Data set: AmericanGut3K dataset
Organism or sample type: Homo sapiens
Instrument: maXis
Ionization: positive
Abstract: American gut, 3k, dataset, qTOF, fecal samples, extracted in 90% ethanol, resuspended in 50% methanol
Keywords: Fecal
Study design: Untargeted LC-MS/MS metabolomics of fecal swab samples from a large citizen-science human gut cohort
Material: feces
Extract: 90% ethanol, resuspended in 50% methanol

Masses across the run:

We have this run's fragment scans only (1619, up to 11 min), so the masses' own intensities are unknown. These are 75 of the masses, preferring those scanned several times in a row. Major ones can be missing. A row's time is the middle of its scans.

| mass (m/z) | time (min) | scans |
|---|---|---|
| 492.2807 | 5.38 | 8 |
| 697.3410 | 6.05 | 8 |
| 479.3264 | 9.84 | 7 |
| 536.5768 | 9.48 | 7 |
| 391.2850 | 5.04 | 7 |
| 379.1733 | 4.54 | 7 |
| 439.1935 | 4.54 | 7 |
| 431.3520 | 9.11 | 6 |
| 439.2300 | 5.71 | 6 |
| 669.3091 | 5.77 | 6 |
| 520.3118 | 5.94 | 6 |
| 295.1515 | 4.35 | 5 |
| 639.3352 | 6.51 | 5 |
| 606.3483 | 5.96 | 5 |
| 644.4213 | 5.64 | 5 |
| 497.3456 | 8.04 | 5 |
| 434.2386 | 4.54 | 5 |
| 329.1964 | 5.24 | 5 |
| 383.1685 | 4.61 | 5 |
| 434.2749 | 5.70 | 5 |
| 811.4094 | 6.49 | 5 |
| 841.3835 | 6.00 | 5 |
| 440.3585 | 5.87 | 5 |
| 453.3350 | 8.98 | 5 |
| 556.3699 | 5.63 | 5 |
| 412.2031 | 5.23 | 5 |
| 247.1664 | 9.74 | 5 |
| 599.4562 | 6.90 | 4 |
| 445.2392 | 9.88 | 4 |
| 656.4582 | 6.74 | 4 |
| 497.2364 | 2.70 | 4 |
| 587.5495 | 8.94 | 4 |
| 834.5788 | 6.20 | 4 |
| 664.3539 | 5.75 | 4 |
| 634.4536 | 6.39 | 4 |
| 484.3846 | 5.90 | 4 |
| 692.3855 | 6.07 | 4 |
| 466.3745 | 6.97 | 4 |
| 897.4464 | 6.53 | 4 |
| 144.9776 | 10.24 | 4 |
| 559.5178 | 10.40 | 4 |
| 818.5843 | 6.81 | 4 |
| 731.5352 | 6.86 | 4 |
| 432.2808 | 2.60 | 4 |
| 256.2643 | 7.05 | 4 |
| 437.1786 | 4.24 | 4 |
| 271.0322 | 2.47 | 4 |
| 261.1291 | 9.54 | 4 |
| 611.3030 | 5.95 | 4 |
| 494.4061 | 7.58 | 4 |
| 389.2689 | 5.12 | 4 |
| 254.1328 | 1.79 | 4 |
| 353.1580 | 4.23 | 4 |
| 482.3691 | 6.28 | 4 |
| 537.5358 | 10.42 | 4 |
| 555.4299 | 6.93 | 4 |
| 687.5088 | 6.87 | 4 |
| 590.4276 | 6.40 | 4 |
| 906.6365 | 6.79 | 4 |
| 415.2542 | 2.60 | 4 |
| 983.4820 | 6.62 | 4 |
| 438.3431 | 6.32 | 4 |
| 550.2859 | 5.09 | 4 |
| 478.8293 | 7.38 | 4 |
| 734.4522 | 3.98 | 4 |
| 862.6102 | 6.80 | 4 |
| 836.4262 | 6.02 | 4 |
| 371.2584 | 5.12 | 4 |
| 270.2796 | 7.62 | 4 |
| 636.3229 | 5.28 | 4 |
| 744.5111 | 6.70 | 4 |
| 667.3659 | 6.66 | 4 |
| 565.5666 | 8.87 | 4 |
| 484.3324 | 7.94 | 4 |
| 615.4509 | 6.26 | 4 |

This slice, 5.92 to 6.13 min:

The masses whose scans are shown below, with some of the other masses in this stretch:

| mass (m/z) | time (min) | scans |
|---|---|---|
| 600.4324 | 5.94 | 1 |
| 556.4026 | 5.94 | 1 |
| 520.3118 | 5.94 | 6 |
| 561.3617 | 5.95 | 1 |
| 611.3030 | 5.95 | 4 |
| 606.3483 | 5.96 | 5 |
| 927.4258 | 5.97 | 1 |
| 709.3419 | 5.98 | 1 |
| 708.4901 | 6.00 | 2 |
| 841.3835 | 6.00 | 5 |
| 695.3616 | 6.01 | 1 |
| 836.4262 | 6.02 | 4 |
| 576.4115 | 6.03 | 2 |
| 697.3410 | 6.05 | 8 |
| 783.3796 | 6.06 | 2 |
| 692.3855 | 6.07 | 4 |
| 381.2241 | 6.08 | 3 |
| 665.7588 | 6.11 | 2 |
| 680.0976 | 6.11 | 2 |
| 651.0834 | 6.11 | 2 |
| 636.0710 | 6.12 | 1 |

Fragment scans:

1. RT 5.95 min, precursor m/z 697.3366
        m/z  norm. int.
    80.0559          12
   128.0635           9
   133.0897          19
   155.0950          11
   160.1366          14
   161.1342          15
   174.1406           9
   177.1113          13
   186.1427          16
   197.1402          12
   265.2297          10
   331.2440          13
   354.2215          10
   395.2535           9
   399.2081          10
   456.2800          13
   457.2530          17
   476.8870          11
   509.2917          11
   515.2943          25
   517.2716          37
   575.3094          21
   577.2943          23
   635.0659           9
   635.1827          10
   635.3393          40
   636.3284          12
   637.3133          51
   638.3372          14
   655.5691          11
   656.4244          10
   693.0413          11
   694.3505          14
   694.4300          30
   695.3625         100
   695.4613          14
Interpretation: Ion formula probably C33H54NaO14+. This scan alone may not settle the call.

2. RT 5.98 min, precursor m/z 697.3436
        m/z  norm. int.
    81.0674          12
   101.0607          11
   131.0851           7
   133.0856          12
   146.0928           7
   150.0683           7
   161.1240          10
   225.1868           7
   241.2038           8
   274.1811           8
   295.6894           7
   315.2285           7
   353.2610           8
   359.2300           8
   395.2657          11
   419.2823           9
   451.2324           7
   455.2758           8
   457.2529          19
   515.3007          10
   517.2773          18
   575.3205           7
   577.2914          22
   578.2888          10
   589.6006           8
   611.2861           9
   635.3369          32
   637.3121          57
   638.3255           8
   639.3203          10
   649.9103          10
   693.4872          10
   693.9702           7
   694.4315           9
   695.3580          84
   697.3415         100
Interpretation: Ion formula probably C33H54NaO14+. This scan alone may not settle the call.

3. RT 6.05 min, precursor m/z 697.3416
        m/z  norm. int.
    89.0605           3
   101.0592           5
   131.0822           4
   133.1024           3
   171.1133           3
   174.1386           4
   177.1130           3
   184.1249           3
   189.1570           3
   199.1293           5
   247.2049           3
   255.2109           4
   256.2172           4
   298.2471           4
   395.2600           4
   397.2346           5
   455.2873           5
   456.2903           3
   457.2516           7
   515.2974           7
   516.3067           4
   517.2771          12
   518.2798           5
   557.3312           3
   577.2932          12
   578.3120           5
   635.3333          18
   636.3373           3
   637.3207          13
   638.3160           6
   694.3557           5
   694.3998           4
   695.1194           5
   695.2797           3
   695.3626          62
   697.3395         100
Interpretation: Ion formula probably C33H54NaO14+. This scan alone may not settle the call.

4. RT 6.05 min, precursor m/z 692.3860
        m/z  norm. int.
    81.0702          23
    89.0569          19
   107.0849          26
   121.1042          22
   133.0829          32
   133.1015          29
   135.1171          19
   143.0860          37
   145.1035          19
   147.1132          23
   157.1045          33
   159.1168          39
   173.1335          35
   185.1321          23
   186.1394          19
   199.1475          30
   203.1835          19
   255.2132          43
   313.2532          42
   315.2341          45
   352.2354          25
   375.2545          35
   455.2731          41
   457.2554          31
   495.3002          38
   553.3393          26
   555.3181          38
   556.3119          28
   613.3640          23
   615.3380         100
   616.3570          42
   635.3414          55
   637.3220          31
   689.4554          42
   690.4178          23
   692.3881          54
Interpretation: Ion formula probably C33H58NO14+. This scan alone may not settle the call.
Peaks:
- 692.3881 C33H58NO14+ precursor
- 615.3380 C31H51O12+ loss of C2H7NO2
- 556.3119 C28H46NO10+
- 553.3393 C30H49O9+
- 313.2532 C22H33O+
- 199.1475 C15H19+
- 186.1394 C14H18+•
- 185.1321 C14H17+
- 159.1168 C12H15+
- 143.0860 C11H11+
- 135.1171 C10H15+
- 107.0849 C8H11+
- 81.0702 C6H9+

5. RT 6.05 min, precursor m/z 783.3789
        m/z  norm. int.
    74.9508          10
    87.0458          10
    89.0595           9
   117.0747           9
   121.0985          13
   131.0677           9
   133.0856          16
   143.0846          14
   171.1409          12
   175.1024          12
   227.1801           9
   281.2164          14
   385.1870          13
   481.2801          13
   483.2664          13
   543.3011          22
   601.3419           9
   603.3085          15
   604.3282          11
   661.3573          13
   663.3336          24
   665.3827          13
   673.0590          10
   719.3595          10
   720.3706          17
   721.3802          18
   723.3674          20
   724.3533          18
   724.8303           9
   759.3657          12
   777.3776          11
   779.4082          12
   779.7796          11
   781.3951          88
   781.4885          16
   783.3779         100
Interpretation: Precursor loses CH2O2 + H2O to 719.3595. Fragments with one fitting formula: 143.0846 C11H11+, 89.0595 C4H9O2+.

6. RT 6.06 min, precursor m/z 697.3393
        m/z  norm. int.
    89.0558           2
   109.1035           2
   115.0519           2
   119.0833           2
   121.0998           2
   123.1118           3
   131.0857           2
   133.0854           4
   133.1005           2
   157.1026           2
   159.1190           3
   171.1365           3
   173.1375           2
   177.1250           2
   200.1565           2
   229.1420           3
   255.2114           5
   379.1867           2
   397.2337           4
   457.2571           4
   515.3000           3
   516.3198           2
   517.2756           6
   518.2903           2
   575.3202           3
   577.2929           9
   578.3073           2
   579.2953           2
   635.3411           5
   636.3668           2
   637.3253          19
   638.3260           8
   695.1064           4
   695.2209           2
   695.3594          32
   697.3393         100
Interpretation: Ion formula probably C33H54NaO14+. This scan alone may not settle the call.

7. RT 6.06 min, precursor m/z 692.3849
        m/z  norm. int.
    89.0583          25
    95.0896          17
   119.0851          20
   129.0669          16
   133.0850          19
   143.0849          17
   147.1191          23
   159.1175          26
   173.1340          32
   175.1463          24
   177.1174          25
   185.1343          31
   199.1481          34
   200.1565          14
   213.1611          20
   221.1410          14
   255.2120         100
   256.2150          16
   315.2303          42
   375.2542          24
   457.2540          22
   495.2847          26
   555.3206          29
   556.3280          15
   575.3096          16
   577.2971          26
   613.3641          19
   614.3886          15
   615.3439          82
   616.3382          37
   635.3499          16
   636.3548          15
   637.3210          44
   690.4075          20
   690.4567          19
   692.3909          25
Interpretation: Ion formula probably C33H58NO14+. This scan alone may not settle the call.

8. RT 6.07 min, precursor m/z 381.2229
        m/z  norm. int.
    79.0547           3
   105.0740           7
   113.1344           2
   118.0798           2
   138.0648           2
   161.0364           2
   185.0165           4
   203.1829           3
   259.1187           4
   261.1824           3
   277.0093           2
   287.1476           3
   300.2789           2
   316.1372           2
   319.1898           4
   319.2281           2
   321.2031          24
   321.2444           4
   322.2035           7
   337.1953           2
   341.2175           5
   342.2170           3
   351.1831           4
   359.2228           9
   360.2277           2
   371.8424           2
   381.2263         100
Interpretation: Ion formula probably C19H34NaO6+. This scan alone may not settle the call.

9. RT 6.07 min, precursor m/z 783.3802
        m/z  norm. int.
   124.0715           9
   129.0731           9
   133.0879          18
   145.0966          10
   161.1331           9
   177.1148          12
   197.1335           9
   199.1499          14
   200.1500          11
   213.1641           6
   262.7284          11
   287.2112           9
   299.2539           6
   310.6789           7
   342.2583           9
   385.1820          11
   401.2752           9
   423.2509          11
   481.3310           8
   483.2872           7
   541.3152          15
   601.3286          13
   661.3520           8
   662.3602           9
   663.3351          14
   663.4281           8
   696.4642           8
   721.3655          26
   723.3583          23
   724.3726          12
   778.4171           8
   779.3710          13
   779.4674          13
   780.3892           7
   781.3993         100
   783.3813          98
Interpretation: Precursor loses C2H4O2 to 723.3583. Fragments with one fitting formula: 161.1331 C12H17+, 145.0966 C6H13N2O2+.

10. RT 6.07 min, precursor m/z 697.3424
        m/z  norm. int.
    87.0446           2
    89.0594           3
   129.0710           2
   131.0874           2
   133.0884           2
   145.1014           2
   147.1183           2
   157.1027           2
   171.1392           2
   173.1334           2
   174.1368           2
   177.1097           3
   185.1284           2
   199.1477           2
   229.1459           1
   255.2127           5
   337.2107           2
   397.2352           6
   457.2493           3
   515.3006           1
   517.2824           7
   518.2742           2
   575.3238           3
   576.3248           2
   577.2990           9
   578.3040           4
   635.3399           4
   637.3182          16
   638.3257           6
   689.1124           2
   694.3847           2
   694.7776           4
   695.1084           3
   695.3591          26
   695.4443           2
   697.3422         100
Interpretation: Ion formula probably C33H54NaO14+. This scan alone may not settle the call.
Peaks:
- 697.3422 C33H54NaO14+ precursor
- 637.3182 C31H50NaO12+ loss of C2H4O2
- 635.3399 C32H52NaO11+ loss of CH2O3
- 517.2824 C22H45O13+
- 515.3006 C30H43O7+
- 397.2352 C23H34NaO4+
- 199.1477 C15H19+
- 145.1014 C11H13+
- 89.0594 C4H9O2+
- 87.0446 C4H7O2+

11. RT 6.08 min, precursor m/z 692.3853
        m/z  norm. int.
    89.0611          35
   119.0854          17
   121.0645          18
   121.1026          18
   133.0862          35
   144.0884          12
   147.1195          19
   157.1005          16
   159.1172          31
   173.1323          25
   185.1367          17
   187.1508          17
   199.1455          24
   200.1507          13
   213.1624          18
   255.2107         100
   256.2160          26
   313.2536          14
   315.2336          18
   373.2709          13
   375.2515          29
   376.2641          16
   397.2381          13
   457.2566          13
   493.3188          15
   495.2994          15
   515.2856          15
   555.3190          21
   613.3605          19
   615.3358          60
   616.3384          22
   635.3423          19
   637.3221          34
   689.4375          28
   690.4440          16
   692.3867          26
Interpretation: Ion formula probably C33H58NO14+. This scan alone may not settle the call.
Peaks:
- 692.3867 C33H58NO14+ precursor
- 615.3358 C31H51O12+ loss of C2H7NO2
- 613.3605 C32H53O11+ loss of CH5NO3
- 555.3190 C32H45NO7+•
- 515.2856 C26H43O10+
- 495.2994 C30H41NO5+•
- 493.3188 C31H43NO4+•
- 376.2641 C26H34NO+
- 375.2515 C23H35O4+
- 373.2709 C24H37O3+
- 313.2536 C22H33O+
- 255.2107 C19H27+
- 213.1624 C16H21+
- 173.1323 C13H17+
- 159.1172 C12H15+
- 157.1005 C12H13+
- 121.0645 C8H9O+
- 119.0854 C9H11+

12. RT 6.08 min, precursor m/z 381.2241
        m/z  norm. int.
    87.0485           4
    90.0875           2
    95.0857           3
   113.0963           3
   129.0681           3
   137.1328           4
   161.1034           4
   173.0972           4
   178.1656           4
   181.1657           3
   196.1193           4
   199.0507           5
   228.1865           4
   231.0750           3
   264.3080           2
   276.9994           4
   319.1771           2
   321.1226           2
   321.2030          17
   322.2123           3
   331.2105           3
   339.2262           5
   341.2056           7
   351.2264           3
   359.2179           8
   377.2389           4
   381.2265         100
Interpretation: Ion formula probably C19H34NaO6+. This scan alone may not settle the call.

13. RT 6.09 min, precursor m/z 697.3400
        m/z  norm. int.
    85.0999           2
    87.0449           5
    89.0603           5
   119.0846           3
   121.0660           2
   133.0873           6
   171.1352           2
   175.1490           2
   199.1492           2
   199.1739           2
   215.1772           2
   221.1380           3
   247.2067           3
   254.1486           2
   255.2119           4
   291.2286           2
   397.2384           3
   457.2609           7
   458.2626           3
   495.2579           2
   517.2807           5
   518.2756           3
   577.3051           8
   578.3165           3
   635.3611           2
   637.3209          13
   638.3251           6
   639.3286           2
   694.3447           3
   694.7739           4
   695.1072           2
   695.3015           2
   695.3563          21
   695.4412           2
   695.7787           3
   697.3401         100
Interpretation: Ion formula probably C33H54NaO14+. This scan alone may not settle the call.

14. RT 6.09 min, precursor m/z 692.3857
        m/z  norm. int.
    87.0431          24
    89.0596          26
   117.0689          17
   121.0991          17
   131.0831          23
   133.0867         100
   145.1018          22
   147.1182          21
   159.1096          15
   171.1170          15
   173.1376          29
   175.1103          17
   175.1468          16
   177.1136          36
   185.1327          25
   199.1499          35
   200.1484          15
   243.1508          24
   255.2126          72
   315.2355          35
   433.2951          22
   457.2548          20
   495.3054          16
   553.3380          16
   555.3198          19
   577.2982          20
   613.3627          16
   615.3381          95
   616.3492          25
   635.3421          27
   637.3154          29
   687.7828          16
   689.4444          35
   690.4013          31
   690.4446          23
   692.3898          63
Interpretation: Fragments with one fitting formula: 171.1170 C13H15+, 145.1018 C11H13+, 117.0689 C9H9+, 89.0596 C4H9O2+, 87.0431 C4H7O2+.

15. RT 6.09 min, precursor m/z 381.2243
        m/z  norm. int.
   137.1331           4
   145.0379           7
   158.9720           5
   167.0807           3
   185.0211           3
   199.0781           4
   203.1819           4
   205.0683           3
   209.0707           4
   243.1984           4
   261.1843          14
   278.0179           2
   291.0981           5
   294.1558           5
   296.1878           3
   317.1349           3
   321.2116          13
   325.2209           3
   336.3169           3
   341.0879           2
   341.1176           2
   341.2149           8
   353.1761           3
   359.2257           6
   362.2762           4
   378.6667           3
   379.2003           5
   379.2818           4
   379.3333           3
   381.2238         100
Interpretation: Ion formula probably C19H34NaO6+. This scan alone may not settle the call.

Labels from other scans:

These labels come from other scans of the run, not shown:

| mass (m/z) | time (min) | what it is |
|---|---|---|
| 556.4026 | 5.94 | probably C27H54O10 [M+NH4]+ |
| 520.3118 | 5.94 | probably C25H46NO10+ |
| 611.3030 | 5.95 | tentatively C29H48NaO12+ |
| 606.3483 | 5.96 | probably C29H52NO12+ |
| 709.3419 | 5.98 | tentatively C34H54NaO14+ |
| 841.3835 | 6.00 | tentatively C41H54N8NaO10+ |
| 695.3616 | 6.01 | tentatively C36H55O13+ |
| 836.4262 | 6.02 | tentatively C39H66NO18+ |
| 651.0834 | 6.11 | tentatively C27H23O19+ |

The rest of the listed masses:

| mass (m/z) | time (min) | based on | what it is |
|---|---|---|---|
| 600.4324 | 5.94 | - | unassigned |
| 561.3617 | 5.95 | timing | probably [M+Na]+ of the molecule that gives 556.4026 (C27H54O10) |
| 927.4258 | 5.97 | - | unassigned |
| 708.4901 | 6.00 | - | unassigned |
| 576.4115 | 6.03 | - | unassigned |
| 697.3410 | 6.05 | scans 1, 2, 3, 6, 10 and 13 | tentatively C33H54NaO14+ |
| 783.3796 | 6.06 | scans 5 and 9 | unassigned |
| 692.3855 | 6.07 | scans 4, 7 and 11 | tentatively C33H58NO14+ |
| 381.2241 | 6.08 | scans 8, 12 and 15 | tentatively C19H34NaO6+ |
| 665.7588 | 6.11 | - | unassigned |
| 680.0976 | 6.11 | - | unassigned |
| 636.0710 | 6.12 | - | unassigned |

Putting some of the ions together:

- At 5.94 min, 2 masses probably come from one molecule, C27H54O10: 556.4026 [M+NH4]+ and 561.3617 [M+Na]+.